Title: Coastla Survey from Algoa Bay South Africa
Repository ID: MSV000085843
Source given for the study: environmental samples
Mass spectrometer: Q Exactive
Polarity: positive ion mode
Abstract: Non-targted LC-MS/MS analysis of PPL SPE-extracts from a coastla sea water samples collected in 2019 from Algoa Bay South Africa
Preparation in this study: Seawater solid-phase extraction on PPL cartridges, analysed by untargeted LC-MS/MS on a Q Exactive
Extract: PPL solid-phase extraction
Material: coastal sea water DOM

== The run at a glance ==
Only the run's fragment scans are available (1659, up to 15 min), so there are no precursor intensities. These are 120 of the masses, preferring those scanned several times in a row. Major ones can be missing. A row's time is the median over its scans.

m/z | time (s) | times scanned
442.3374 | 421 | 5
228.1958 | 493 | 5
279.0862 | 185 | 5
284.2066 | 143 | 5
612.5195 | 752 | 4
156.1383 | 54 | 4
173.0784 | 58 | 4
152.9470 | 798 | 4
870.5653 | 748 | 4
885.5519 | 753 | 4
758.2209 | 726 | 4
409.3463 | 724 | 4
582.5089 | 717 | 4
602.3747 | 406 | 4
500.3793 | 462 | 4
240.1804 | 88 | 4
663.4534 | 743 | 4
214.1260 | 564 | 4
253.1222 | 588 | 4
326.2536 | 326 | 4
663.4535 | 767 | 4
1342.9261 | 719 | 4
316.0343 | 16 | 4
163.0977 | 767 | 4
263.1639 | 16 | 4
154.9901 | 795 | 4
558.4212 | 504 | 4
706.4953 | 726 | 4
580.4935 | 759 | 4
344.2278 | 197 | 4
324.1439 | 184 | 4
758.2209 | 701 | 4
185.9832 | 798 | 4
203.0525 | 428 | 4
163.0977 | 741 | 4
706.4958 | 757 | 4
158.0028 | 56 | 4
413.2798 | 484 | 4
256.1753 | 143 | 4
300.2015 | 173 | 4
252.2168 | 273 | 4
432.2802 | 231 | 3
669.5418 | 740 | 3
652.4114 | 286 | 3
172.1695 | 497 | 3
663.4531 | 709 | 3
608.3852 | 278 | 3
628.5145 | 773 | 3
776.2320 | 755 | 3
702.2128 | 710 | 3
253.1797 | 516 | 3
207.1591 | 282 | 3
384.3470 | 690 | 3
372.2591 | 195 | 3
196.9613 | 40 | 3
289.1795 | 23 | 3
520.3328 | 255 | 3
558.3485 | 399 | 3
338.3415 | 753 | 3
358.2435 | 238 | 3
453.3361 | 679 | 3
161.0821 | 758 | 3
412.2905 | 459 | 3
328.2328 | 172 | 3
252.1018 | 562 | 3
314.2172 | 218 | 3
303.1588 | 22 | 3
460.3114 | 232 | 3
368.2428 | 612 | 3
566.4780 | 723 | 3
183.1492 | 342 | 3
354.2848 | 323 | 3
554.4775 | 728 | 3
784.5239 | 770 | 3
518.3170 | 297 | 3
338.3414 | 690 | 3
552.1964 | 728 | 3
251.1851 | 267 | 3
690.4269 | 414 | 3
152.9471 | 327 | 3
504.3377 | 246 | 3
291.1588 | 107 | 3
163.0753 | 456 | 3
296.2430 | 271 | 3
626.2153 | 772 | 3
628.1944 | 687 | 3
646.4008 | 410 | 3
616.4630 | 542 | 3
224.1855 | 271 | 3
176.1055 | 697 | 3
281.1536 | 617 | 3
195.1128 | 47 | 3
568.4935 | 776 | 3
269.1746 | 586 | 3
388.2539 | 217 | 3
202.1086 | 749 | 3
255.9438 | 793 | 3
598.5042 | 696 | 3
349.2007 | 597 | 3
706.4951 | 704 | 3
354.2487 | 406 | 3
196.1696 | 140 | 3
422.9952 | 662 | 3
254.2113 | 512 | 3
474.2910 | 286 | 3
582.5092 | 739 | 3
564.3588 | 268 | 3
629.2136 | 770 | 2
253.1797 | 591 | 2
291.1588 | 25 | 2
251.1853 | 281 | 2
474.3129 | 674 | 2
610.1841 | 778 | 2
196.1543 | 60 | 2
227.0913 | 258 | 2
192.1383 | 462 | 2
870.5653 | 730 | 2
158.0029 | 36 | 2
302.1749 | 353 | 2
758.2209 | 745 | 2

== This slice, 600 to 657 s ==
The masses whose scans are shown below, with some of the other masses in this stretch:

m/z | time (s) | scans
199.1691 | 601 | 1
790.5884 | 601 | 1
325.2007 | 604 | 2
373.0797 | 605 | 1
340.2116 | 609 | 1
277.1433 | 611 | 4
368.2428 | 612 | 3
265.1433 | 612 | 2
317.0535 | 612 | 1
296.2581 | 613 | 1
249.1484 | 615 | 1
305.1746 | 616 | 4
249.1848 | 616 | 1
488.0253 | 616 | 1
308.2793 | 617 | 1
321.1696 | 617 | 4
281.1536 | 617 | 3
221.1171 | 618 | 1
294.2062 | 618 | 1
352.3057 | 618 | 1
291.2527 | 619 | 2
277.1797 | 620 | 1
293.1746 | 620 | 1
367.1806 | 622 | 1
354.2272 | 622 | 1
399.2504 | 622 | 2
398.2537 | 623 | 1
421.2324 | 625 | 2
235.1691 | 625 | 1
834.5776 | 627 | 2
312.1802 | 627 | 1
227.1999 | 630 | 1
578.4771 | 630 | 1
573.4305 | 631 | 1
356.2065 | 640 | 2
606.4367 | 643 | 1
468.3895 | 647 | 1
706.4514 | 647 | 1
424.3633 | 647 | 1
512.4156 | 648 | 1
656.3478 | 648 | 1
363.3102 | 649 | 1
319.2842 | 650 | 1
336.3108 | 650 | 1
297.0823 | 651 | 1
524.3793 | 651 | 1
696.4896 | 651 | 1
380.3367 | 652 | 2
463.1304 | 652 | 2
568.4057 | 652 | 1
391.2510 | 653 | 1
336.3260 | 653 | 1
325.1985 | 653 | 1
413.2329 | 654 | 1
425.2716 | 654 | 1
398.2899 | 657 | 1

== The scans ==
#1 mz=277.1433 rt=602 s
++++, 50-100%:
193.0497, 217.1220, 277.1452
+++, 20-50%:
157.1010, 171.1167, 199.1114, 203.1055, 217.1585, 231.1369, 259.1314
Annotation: Ion formula C16H21O4+; adduct and structure open. Estimated probability 1.00.
Peak formulas, by exact mass:
m/z 157.1010 C12H13+
m/z 171.1167 C13H15+
m/z 193.0497 C10H9O4+
m/z 199.1114 C14H15O+
m/z 217.1220 C14H17O2+
m/z 277.1452 precursor

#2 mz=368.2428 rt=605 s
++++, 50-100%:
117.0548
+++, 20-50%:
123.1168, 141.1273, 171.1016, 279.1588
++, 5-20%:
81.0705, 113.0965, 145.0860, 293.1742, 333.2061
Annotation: Likely formula C20H30O5 ([M+NH4]+, ion C20H34NO5+). Estimated probability 0.94.
Peak formulas, by exact mass:
m/z 81.0705 C6H9+
m/z 113.0965 C7H13O+
m/z 117.0548 C5H9O3+
m/z 123.1168 C9H15+
m/z 141.1273 C9H17O+
m/z 145.0860 C7H13O3+
m/z 171.1016 C9H15O3+
m/z 333.2061 C20H29O4+

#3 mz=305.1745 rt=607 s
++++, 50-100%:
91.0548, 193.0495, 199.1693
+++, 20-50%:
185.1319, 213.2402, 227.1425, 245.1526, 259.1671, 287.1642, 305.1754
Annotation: Ion formula C18H25O4+; adduct and structure open. Estimated probability 0.98.
Structure candidates for C18H24O4 [M+H]+, most likely first:
0.10 Platensic Acid Methyl Ester, COC(=O)CCC1(C)C(=O)C=CC23CC4CC(OC4(C)C2)C31
0.90 none of these
Peak formulas, by exact mass:
m/z 91.0548 C7H7+
m/z 193.0495 C10H9O4+
m/z 287.1642 C18H23O3+
m/z 305.1754 precursor

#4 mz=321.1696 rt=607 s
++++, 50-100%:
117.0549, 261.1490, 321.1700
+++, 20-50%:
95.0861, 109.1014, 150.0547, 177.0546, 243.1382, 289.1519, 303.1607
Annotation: Ion formula C18H25O5+; adduct and structure open. Estimated probability 0.97.
Peak formulas, by exact mass:
m/z 95.0861 C7H11+
m/z 109.1014 C8H13+
m/z 117.0549 C5H9O3+
m/z 177.0546 C10H9O3+
m/z 243.1382 C16H19O2+
m/z 261.1490 C16H21O3+
m/z 303.1607 C18H23O4+
m/z 321.1700 precursor

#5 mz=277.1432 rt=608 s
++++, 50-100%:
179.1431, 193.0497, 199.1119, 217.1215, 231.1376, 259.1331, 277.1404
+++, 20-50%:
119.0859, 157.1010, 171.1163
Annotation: Mass differences fit H2O to 259.1331, CH2O2 to 231.1376. Small ions: 119.0859 C9H11+. Formula: undetermined. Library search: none.

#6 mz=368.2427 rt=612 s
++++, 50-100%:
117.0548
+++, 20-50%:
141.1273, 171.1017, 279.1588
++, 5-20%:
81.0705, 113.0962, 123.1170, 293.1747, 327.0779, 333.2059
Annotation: Ion formula C20H34NO5+; adduct and structure open. Estimated probability 1.00.
Peak formulas, by exact mass:
m/z 81.0705 C6H9+
m/z 113.0962 C7H13O+
m/z 117.0548 C5H9O3+
m/z 123.1170 C9H15+
m/z 141.1273 C9H17O+
m/z 171.1017 C9H15O3+
m/z 279.1588 C16H23O4+
m/z 293.1747 C17H25O4+
m/z 333.2059 C20H29O4+

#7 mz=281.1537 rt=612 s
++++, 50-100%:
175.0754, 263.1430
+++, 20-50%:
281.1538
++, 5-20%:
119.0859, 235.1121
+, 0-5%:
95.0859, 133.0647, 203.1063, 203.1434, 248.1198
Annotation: Likely formula C19H20O2 ([M+H]+, ion C19H21O2+). Estimated probability 0.81.
Peak formulas, by exact mass:
m/z 119.0859 C9H11+
m/z 133.0647 C9H9O+
m/z 175.0754 C11H11O2+
m/z 203.1063 C13H15O2+
m/z 235.1121 C17H15O+
m/z 263.1430 C19H19O+
m/z 281.1538 precursor

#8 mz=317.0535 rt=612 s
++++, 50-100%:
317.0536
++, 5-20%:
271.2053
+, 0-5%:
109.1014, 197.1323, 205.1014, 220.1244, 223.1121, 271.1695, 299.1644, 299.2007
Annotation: Small ions: 109.1014 C8H13+. Formula: undetermined. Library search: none.

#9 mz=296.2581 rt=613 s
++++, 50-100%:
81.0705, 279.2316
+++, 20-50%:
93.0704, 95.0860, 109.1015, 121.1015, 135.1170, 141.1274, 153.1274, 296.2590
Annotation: Ion formula C18H34NO2+; adduct and structure open. Estimated probability 1.00.
Peak formulas, by exact mass:
m/z 81.0705 C6H9+
m/z 93.0704 C7H9+
m/z 95.0860 C7H11+
m/z 109.1015 C8H13+
m/z 121.1015 C9H13+
m/z 135.1170 C10H15+
m/z 141.1274 C9H17O+
m/z 153.1274 C10H17O+
m/z 279.2316 C18H31O2+
m/z 296.2590 precursor

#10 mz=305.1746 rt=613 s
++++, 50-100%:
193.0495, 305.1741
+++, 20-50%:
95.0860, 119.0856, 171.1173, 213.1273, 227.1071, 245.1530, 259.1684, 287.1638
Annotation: Ion formula C18H25O4+; adduct and structure open. Estimated probability 0.98.
Peak formulas, by exact mass:
m/z 95.0860 C7H11+
m/z 119.0856 C9H11+
m/z 171.1173 C13H15+
m/z 193.0495 C10H9O4+
m/z 213.1273 C15H17O+
m/z 227.1071 C15H15O2+
m/z 305.1741 precursor

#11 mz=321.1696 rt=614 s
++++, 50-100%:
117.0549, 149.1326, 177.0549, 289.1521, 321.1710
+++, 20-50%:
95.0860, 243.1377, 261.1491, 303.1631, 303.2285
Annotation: Likely formula C18H24O5 ([M+H]+, ion C18H25O5+). Estimated probability 0.79.
Peak formulas, by exact mass:
m/z 95.0860 C7H11+
m/z 117.0549 C5H9O3+
m/z 149.1326 C11H17+
m/z 177.0549 C10H9O3+
m/z 243.1377 C16H19O2+
m/z 261.1491 C16H21O3+
m/z 321.1710 precursor

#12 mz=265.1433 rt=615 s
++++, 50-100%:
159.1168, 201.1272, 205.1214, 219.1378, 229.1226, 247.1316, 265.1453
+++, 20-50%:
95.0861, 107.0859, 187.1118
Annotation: Ion formula C15H21O4+; adduct and structure open. Estimated probability 1.00.
Peak formulas, by exact mass:
m/z 95.0861 C7H11+
m/z 107.0859 C8H11+
m/z 159.1168 C12H15+
m/z 187.1118 C13H15O+
m/z 201.1272 C14H17O+
m/z 219.1378 C14H19O2+
m/z 229.1226 C15H17O2+
m/z 265.1453 precursor

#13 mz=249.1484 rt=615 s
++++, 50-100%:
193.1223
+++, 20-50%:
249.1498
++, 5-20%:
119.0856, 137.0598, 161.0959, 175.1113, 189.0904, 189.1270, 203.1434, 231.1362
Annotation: Ion formula C15H21O3+; adduct and structure open. Estimated probability 1.00.
Peak formulas, by exact mass:
m/z 119.0856 C9H11+
m/z 137.0598 C8H9O2+
m/z 161.0959 C11H13O+
m/z 175.1113 C12H15O+
m/z 189.1270 C13H17O+
m/z 193.1223 C12H17O2+
m/z 203.1434 C14H19O+
m/z 249.1498 precursor

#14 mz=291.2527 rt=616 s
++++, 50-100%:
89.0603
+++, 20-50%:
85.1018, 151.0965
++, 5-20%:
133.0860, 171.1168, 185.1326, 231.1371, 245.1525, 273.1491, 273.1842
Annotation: Ion formula probably C16H35O4+. Estimated probability 0.83.
Structure candidates for C16H34O4 [M+H]+, most likely first:
0.19 2-[2-(2-decoxyethoxy)ethoxy]ethanol, CCCCCCCCCCOCCOCCOCCO
0.06 2-[2-[2-(3-methylnonoxy)ethoxy]ethoxy]ethanol, CCCCCCC(C)CCOCCOCCOCCO
0.04 2-[2-[2-(7-methylnonoxy)ethoxy]ethoxy]ethanol, CCC(C)CCCCCCOCCOCCOCCO
0.71 none of these
Peak formulas, by exact mass:
m/z 85.1018 C6H13+
m/z 151.0965 C6H15O4+

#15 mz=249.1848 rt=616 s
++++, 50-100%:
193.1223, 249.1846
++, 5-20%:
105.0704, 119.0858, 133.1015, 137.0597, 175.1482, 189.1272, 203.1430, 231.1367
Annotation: Ion formula C16H25O2+; adduct and structure open. Estimated probability 0.99.
Peak formulas, by exact mass:
m/z 105.0704 C8H9+
m/z 119.0858 C9H11+
m/z 133.1015 C10H13+
m/z 137.0597 C8H9O2+
m/z 175.1482 C13H19+
m/z 189.1272 C13H17O+
m/z 193.1223 C12H17O2+
m/z 203.1430 C14H19O+
m/z 249.1846 precursor

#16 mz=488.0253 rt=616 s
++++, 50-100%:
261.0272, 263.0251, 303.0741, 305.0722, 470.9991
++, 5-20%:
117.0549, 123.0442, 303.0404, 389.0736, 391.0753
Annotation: The ion is best explained as C16H19KNO12S+.
Peak formulas, by exact mass:
m/z 117.0549 C5H9O3+
m/z 123.0442 C7H7O2+
m/z 303.0741 C15H13NO6+•
m/z 389.0736 C15H17O12+
m/z 470.9991 C16H16KO12S+

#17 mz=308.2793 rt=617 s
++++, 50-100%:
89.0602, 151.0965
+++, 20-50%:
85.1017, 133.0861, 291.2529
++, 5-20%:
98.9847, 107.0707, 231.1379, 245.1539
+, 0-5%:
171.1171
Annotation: [M+NH4]+ of C16H34O4; a weak lead is 2-[2-(2-decoxyethoxy)ethoxy]ethanol, CCCCCCCCCCOCCOCCOCCO or something close to it. Estimated probability 0.54. Likely class: Organooxygen compounds.
Peak formulas, by exact mass:
m/z 85.1017 C6H13+
m/z 107.0707 C4H11O3+
m/z 151.0965 C6H15O4+
m/z 291.2529 C16H35O4+

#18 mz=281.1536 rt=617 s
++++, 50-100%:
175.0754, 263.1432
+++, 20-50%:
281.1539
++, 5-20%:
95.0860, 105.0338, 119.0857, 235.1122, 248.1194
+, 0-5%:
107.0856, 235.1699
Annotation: Likely formula C19H20O2 ([M+H]+, ion C19H21O2+). Estimated probability 0.80.
Peak formulas, by exact mass:
m/z 95.0860 C7H11+
m/z 105.0338 C7H5O+
m/z 119.0857 C9H11+
m/z 175.0754 C11H11O2+
m/z 235.1122 C17H15O+
m/z 263.1432 C19H19O+
m/z 281.1539 precursor

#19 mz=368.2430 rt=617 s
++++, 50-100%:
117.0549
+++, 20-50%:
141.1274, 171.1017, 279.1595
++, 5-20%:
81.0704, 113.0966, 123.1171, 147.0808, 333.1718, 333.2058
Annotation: Ion formula C20H34NO5+; adduct and structure open. Estimated probability 1.00.
Peak formulas, by exact mass:
m/z 81.0704 C6H9+
m/z 113.0966 C7H13O+
m/z 117.0549 C5H9O3+
m/z 123.1171 C9H15+
m/z 141.1274 C9H17O+
m/z 147.0808 C10H11O+
m/z 171.1017 C9H15O3+
m/z 279.1595 C16H23O4+
m/z 333.2058 C20H29O4+

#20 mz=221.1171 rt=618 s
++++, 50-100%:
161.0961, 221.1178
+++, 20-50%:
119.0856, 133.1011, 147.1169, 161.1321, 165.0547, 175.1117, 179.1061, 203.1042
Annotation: Likely formula C13H16O3 ([M+H]+, ion C13H17O3+). Estimated probability 0.76.
Structure candidates for C13H16O3 [M+H]+, most likely first:
0.25 CC(=O)C=CC12OC1(C)C=CC(=O)C2(C)C
0.05 7-tert-butyl-1-oxaspiro[4.5]deca-6,9-diene-2,8-dione, CC(C)(C)C1=CC2(C=CC1=O)CCC(=O)O2
0.70 none of these
Peak formulas, by exact mass:
m/z 119.0856 C9H11+
m/z 133.1011 C10H13+
m/z 147.1169 C11H15+
m/z 161.0961 C11H13O+
m/z 165.0547 C9H9O3+
m/z 175.1117 C12H15O+
m/z 221.1178 precursor

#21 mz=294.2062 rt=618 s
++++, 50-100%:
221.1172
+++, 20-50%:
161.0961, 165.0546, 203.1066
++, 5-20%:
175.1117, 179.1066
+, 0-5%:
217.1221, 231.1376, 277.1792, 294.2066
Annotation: Ion formula C17H28NO3+; adduct and structure open. Estimated probability 1.00.
Peak formulas, by exact mass:
m/z 161.0961 C11H13O+
m/z 165.0546 C9H9O3+
m/z 175.1117 C12H15O+
m/z 179.1066 C11H15O2+
m/z 221.1172 C13H17O3+
m/z 294.2066 precursor

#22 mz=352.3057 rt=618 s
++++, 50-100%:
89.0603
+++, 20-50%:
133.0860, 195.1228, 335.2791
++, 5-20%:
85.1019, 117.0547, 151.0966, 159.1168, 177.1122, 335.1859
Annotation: Likely formula C18H38O5 ([M+NH4]+, ion C18H42NO5+). Estimated probability 0.95. Likely class: Organooxygen compounds.
Structure candidates for C18H38O5 [M+NH4]+, most likely first:
0.37 2-[2-[2-(2-decoxyethoxy)ethoxy]ethoxy]ethanol, CCCCCCCCCCOCCOCCOCCOCCO
0.05 2-[2-[2-[2-(8-methylnonoxy)ethoxy]ethoxy]ethoxy]ethanol, CC(C)CCCCCCCOCCOCCOCCOCCO
0.58 none of these
Peak formulas, by exact mass:
m/z 85.1019 C6H13+
m/z 117.0547 C5H9O3+
m/z 151.0966 C6H15O4+
m/z 159.1168 C12H15+
m/z 195.1228 C8H19O5+
m/z 335.2791 C18H39O5+

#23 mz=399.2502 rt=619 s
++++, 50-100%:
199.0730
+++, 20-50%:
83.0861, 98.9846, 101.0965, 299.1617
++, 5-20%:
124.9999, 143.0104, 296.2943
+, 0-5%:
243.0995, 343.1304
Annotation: Level 3: C18H39O7P | [M+H]+ | Tri(butoxyethyl)phosphate or isomer | CCCCOCCOP(=O)(OCCOCCCC)OCCOCCCC. Belongs to Organic phosphoric acids and derivatives.
Peak formulas, by exact mass:
m/z 83.0861 C6H11+
m/z 98.9846 H4O4P+
m/z 101.0965 C6H13O+
m/z 124.9999 C2H6O4P+
m/z 143.0104 C2H8O5P+
m/z 199.0730 C6H16O5P+
m/z 243.0995 C8H20O6P+
m/z 299.1617 C12H28O6P+

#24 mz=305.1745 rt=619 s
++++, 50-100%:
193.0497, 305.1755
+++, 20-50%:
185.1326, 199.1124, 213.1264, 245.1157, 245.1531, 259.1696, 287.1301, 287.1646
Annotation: [M+H]+ of C18H24O4; a weak lead is C=C1CCC(C2CC(=O)OC2=O)C(=O)CCC2C1CC2(C)C or something close to it. Estimated probability 0.53.
Peak formulas, by exact mass:
m/z 185.1326 C14H17+
m/z 193.0497 C10H9O4+
m/z 199.1124 C14H15O+
m/z 259.1696 C17H23O2+
m/z 287.1646 C18H23O3+
m/z 305.1755 precursor

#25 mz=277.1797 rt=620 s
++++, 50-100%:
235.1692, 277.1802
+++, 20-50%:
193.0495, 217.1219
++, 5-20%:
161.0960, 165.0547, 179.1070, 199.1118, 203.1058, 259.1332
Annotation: Ion formula C17H25O3+; adduct and structure open. Estimated probability 1.00.
Peak formulas, by exact mass:
m/z 161.0960 C11H13O+
m/z 165.0547 C9H9O3+
m/z 179.1070 C11H15O2+
m/z 199.1118 C14H15O+
m/z 217.1219 C14H17O2+
m/z 235.1692 C15H23O2+
m/z 277.1802 precursor

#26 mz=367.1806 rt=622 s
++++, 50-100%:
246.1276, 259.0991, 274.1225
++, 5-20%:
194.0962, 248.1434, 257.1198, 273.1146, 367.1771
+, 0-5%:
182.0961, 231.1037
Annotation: Likely formula C25H22N2O ([M+H]+, ion C25H23N2O+). Estimated probability 0.74.
Peak formulas, by exact mass:
m/z 182.0961 C13H12N+
m/z 194.0962 C14H12N+
m/z 246.1276 C18H16N+
m/z 248.1434 C18H18N+
m/z 257.1198 C19H15N+•
m/z 259.0991 C18H13NO+•
m/z 273.1146 C19H15NO+•
m/z 274.1225 C19H16NO+
m/z 367.1771 precursor

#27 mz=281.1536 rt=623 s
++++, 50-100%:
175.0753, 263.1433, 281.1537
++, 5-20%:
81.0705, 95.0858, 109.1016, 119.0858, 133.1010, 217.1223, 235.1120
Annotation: Likely formula C19H20O2 ([M+H]+, ion C19H21O2+). Estimated probability 0.79.
Peak formulas, by exact mass:
m/z 81.0705 C6H9+
m/z 95.0858 C7H11+
m/z 109.1016 C8H13+
m/z 119.0858 C9H11+
m/z 133.1010 C10H13+
m/z 175.0753 C11H11O2+
m/z 217.1223 C14H17O2+
m/z 235.1120 C17H15O+
m/z 263.1433 C19H19O+
m/z 281.1537 precursor

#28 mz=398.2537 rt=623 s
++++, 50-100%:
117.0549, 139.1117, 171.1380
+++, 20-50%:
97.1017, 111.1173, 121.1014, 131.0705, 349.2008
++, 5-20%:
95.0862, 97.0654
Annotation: Likely formula C21H32O6 ([M+NH4]+, ion C21H36NO6+). Estimated probability 0.94.
Peak formulas, by exact mass:
m/z 95.0862 C7H11+
m/z 97.0654 C6H9O+
m/z 97.1017 C7H13+
m/z 111.1173 C8H15+
m/z 117.0549 C5H9O3+
m/z 121.1014 C9H13+
m/z 131.0705 C6H11O3+
m/z 139.1117 C9H15O+
m/z 171.1380 C10H19O2+
m/z 349.2008 C20H29O5+

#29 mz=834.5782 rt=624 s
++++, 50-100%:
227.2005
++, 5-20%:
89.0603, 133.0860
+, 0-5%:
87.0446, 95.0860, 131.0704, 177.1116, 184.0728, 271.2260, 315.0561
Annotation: Likely CCCCCCCCCCCC(=O)OCCOCCOCCOCCOCCOCCOCCOCCOCCOCCOCCOCCOCCOCCO or a close isomer (C40H80O16, [M+NH4]+). Estimated probability 0.74. Likely class: Fatty Acyls.
Peak formulas, by exact mass:
m/z 89.0603 C4H9O2+
m/z 133.0860 C6H13O3+
m/z 227.2005 C14H27O2+

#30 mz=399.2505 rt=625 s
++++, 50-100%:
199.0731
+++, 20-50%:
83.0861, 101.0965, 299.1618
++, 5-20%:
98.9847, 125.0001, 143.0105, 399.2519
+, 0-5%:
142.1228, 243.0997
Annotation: Putatively Tri(butoxyethyl)phosphate (C18H39O7P, [M+H]+): CCCCOCCOP(=O)(OCCOCCCC)OCCOCCCC.
Peak formulas, by exact mass:
m/z 83.0861 C6H11+
m/z 98.9847 H4O4P+
m/z 101.0965 C6H13O+ (*CCOCCCC)
m/z 125.0001 C2H6O4P+
m/z 143.0105 C2H8O5P+
m/z 199.0731 C6H16O5P+
m/z 243.0997 C8H20O6P+
m/z 299.1618 C12H28O6P+ (*OP(=O)(OCCOCCCC)OCCOCCCC)
m/z 399.2519 precursor

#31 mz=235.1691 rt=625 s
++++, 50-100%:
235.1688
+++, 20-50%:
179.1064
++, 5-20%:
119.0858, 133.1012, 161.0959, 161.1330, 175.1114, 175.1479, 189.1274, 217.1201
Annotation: Mass differences fit C2H6O to 189.1274, C4H8 to 179.1064, C2H4O2 to 175.1479. Small ions: 161.1330 C12H17+, 133.1012 C10H13+, 119.0858 C9H11+. Formula: undetermined. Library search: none.

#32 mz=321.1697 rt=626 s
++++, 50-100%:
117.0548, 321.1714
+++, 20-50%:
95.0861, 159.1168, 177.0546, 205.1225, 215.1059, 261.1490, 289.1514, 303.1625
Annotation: Ion formula C18H25O5+; adduct and structure open. Estimated probability 0.97.
Peak formulas, by exact mass:
m/z 95.0861 C7H11+
m/z 117.0548 C5H9O3+
m/z 159.1168 C12H15+
m/z 177.0546 C10H9O3+
m/z 205.1225 C13H17O2+
m/z 261.1490 C16H21O3+
m/z 321.1714 precursor

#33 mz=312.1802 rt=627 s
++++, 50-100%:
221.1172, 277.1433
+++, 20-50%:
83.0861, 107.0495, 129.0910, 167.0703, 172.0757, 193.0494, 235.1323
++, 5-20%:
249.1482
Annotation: Likely formula C16H22O5 ([M+NH4]+, ion C16H26NO5+). Estimated probability 0.88.
Peak formulas, by exact mass:
m/z 83.0861 C6H11+
m/z 107.0495 C7H7O+
m/z 129.0910 C7H13O2+
m/z 167.0703 C9H11O3+
m/z 221.1172 C13H17O3+
m/z 249.1482 C15H21O3+
m/z 277.1433 C16H21O4+

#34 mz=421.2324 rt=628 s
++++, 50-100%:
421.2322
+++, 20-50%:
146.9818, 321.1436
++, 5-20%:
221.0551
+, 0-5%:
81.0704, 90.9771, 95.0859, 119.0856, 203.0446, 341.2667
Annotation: Appears at about the same time as scan 30, and the two masses fit one molecule, C18H39O7P, as [M+H]+ there and [M+Na]+ here. That would make the ion C18H39NaO7P+.
Structure candidates for C18H39O7P [M+Na]+, most likely first:
0.16 Tri(butoxyethyl)phosphate, CCCCOCCOP(=O)(OCCOCCCC)OCCOCCCC
0.84 none of these
Peak formulas, by exact mass:
m/z 81.0704 C6H9+
m/z 95.0859 C7H11+
m/z 119.0856 C9H11+
m/z 146.9818 C2H5NaO4P+
m/z 203.0446 C6H13NaO4P+
m/z 221.0551 C6H15NaO5P+
m/z 321.1436 C12H27NaO6P+
m/z 341.2667 C18H38NaO4+
m/z 421.2322 precursor

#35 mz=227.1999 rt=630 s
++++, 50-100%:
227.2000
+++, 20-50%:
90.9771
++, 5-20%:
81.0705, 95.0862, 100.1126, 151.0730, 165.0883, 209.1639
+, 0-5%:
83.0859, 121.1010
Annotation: Ion formula probably C14H27O2+. The call may need more than this one scan.

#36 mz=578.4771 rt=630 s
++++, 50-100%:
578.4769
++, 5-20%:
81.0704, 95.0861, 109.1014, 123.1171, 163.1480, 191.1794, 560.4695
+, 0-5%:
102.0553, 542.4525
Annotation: Likely formula C35H63NO5 ([M+H]+, ion C35H64NO5+). A better scan would help confirm this. Estimated probability 0.85.
Structure candidates for C35H63NO5 [M+H]+, most likely first:
0.28 CC1(C)CCCC2(C)C1CCC1(C)C2CCC2C3(C)CCC(C(CO)CC(O)C(O)C(O)C(O)CN)C3CCC21C
0.07 35-Amino-30,31,32,33,34-bacteriohopanepentol, CC(C(O)C(O)C(O)C(O)C(O)CN)C1CCC2(C)C1CCC1(C)C2CCC2C3(C)CCCC(C)(C)C3CCC21C
0.65 none of these
Peak formulas, by exact mass:
m/z 81.0704 C6H9+
m/z 95.0861 C7H11+
m/z 102.0553 C4H8NO2+
m/z 109.1014 C8H13+
m/z 123.1171 C9H15+
m/z 163.1480 C12H19+
m/z 191.1794 C14H23+
m/z 560.4695 C35H62NO4+
m/z 578.4769 precursor

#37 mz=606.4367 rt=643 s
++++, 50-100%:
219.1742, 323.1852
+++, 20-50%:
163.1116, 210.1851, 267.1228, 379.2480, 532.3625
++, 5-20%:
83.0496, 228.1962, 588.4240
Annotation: Likely formula C35H59NO7 ([M+H]+, ion C35H60NO7+). Estimated probability 0.79.
Peak formulas, by exact mass:
m/z 83.0496 C5H7O+
m/z 163.1116 C11H15O+
m/z 210.1851 C13H24NO+
m/z 219.1742 C15H23O+
m/z 228.1962 C13H26NO2+
m/z 267.1228 C14H19O5+
m/z 323.1852 C18H27O5+
m/z 379.2480 C22H35O5+

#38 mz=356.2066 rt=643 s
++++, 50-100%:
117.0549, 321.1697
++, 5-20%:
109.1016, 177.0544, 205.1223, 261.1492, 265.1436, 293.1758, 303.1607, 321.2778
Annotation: Ion formula C18H30NO6+; adduct and structure open. Estimated probability 0.94.
Peak formulas, by exact mass:
m/z 109.1016 C8H13+
m/z 117.0549 C5H9O3+
m/z 177.0544 C10H9O3+
m/z 205.1223 C13H17O2+
m/z 261.1492 C16H21O3+
m/z 265.1436 C15H21O4+
m/z 293.1758 C17H25O4+
m/z 303.1607 C18H23O4+
m/z 321.1697 C18H25O5+

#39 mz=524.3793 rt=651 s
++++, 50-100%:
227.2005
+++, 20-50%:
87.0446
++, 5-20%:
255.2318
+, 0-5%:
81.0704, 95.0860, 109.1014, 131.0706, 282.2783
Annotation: Likely formula C26H50O9 ([M+NH4]+, ion C26H54NO9+). Estimated probability 0.98. Likely class: Fatty Acyls.
Structure candidates for C26H50O9 [M+NH4]+, most likely first:
0.18 CCCCCCCCCCCC(=O)OCCOCCOCCOCCOCCOCCC(=O)OC
0.15 CCCCCCCCCCCC(=O)OCCOCCOCCOCCOCCOCCOC(C)=O
0.67 none of these
Peak formulas, by exact mass:
m/z 87.0446 C4H7O2+
m/z 227.2005 C14H27O2+
m/z 255.2318 C16H31O2+

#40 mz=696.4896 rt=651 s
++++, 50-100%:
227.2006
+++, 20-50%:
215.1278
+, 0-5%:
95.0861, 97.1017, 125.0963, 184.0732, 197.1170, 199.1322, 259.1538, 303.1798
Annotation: Likely formula C35H66O12 ([M+NH4]+, ion C35H70NO12+). Estimated probability 0.89.
Structure candidates for C35H66O12 [M+NH4]+, most likely first:
0.14 CCCCCCCCCCCC(=O)OCCOCCOCCOCCOCCOCCOCCOC(=O)CCCCCCCC(=O)O (in silico)
0.04 C#CCOCCOCCOCCOCCOCCOCCOCCOCCOCCOCCOC(=O)CCCCCCCCCCC
0.82 none of these
Peak formulas, by exact mass:
m/z 215.1278 C11H19O4+
m/z 227.2006 C14H27O2+
m/z 259.1538 C13H23O5+

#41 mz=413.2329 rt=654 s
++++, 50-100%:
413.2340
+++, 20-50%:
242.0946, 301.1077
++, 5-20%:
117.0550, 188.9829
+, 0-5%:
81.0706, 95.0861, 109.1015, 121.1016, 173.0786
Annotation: Likely formula C20H38O5S ([M+Na]+, ion C20H38NaO5S+). Another ion of the same compound would help confirm this. Estimated probability 0.80.
Peak formulas, by exact mass:
m/z 81.0706 C6H9+
m/z 95.0861 C7H11+
m/z 109.1015 C8H13+
m/z 117.0550 C5H9O3+
m/z 121.1016 C9H13+
m/z 173.0786 C6H14NaO4+
m/z 188.9829 C4H6NaO5S+
m/z 301.1077 C12H22NaO5S+
m/z 413.2340 precursor

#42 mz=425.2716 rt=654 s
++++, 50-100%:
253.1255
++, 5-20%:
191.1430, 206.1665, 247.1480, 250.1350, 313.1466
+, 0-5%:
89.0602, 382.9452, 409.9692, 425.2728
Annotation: Ranked ion formulas (unconfirmed): C24H41O4S+, score 0.73. The first would be C24H40O4S as [M+H]+. If C24H41O4S+: peaks explained: 313.1466 C16H25O4S+, 253.1255 C14H21O2S+, 191.1430 C13H19O+. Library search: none.

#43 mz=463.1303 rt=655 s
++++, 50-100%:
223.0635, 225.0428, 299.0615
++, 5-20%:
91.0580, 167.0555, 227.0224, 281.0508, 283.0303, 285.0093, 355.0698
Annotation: Level 2: C23H25F3N2O5S | [M+H-2H2O]+ | CC1CN(c2ccc(OC(F)(F)F)cc2)CC(C)N1S(=O)(=O)c1cccc2c1CC(C(=O)O)C2.
Peak formulas, by exact mass:
m/z 91.0580 C4H11S+
m/z 281.0508 C16H11NO2S+•
m/z 283.0303 C15H9NO3S+•
m/z 299.0615 C16H13NO3S+•
m/z 355.0698 C19H10F3N2O2+

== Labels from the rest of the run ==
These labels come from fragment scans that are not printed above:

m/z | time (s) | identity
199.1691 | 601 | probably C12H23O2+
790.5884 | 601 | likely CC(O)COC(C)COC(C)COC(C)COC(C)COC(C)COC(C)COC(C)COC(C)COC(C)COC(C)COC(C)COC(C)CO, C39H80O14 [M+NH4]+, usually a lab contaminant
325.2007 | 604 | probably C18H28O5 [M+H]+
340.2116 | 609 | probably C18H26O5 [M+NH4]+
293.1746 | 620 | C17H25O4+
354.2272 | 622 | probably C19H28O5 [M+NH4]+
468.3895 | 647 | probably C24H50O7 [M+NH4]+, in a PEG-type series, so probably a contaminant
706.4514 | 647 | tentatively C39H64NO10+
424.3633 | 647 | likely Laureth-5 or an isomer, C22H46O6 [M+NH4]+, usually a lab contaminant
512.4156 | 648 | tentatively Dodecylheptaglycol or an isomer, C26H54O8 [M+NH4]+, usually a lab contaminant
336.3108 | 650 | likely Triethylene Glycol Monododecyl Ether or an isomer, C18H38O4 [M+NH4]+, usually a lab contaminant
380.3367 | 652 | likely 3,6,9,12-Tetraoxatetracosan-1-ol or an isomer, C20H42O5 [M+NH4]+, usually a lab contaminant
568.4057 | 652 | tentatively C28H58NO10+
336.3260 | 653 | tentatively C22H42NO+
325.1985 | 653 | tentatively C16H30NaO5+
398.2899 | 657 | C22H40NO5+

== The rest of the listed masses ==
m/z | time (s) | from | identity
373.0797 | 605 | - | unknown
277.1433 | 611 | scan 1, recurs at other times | C16H21O4+ (perhaps background, or a peak's tail)
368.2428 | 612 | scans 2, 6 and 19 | probably C20H30O5 [M+NH4]+
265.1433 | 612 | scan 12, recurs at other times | C15H21O4+ (perhaps background, or a peak's tail)
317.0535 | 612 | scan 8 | unknown
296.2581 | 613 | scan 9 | C18H34NO2+
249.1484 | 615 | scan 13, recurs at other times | C15H21O3+ (perhaps background, or a peak's tail)
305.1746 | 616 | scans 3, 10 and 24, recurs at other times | tentatively C=C1CCC(C2CC(=O)OC2=O)C(=O)CCC2C1CC2(C)C or an isomer, C18H24O4 [M+H]+ (perhaps background, or a peak's tail)
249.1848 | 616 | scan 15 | C16H25O2+
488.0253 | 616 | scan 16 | C16H19KNO12S+
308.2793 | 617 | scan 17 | tentatively 2-[2-(2-decoxyethoxy)ethoxy]ethanol or an isomer, C16H34O4 [M+NH4]+, usually a lab contaminant
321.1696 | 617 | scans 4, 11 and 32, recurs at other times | probably C18H24O5 [M+H]+ (perhaps background, or a peak's tail)
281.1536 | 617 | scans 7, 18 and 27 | probably C19H20O2 [M+H]+
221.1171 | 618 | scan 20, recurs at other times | probably C13H16O3 [M+H]+ (perhaps background, or a peak's tail)
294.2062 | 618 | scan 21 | C17H28NO3+
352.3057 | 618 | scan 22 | probably C18H38O5 [M+NH4]+
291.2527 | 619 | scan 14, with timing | probably [M+H]+ of the molecule that gives 308.2793 (tentatively 2-[2-(2-decoxyethoxy)ethoxy]ethanol or an isomer), usually a lab contaminant
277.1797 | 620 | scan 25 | C17H25O3+
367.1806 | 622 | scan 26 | probably C25H22N2O [M+H]+
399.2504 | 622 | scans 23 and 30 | putatively Tri(butoxyethyl)phosphate, C18H39O7P [M+H]+, usually a lab contaminant
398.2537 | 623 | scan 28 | probably C21H32O6 [M+NH4]+
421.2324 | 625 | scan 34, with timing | probably [M+Na]+ of the molecule that gives 399.2504 (putatively Tri(butoxyethyl)phosphate), usually a lab contaminant
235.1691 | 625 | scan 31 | unknown
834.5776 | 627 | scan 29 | likely CCCCCCCCCCCC(=O)OCCOCCOCCOCCOCCOCCOCCOCCOCCOCCOCCOCCOCCOCCO or an isomer, C40H80O16 [M+NH4]+, usually a lab contaminant
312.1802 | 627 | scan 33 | probably C16H22O5 [M+NH4]+
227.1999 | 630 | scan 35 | tentatively C14H27O2+
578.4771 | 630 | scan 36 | probably C35H63NO5 [M+H]+
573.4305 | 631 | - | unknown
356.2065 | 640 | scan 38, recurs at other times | C18H30NO6+ (perhaps background, or a peak's tail)
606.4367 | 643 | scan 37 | probably C35H59NO7 [M+H]+
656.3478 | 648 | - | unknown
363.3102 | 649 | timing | probably [M+H]+ of the molecule that gives 380.3367 (likely 3,6,9,12-Tetraoxatetracosan-1-ol or an isomer), usually a lab contaminant
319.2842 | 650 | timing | probably [M+H]+ of the molecule that gives 336.3108 (likely Triethylene Glycol Monododecyl Ether or an isomer), usually a lab contaminant
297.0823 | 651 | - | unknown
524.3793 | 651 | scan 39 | probably C26H50O9 [M+NH4]+
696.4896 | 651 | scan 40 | probably C35H66O12 [M+NH4]+
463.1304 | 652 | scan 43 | putatively CC1CN(c2ccc(OC(F)(F)F)cc2)CC(C)N1S(=O)(=O)c1cccc2c1CC(C(=O)O)C2, C23H25F3N2O5S [M+H-2H2O]+
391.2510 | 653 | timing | probably [M+H]+ of the molecule that gives 413.2329 (C20H38O5S)
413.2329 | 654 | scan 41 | probably C20H38O5S [M+Na]+
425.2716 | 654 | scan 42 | unknown

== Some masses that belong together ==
- At 617 s, 2 masses probably come from one molecule, tentatively 2-[2-(2-decoxyethoxy)ethoxy]ethanol or an isomer (C16H34O4), usually a lab contaminant: 308.2793 [M+NH4]+ and 291.2527 [M+H]+.
- At 622 s, 2 masses probably come from one molecule, putatively Tri(butoxyethyl)phosphate (C18H39O7P), usually a lab contaminant: 399.2504 [M+H]+ and 421.2324 [M+Na]+.
- At 650 s, 2 masses probably come from one molecule, likely Triethylene Glycol Monododecyl Ether or an isomer (C18H38O4), usually a lab contaminant: 336.3108 [M+NH4]+ and 319.2842 [M+H]+.
- At 652 s, 2 masses probably come from one molecule, likely 3,6,9,12-Tetraoxatetracosan-1-ol or an isomer (C20H42O5), usually a lab contaminant: 380.3367 [M+NH4]+ and 363.3102 [M+H]+.
- At 654 s, 2 masses probably come from one molecule, C20H38O5S: 413.2329 [M+Na]+ and 391.2510 [M+H]+.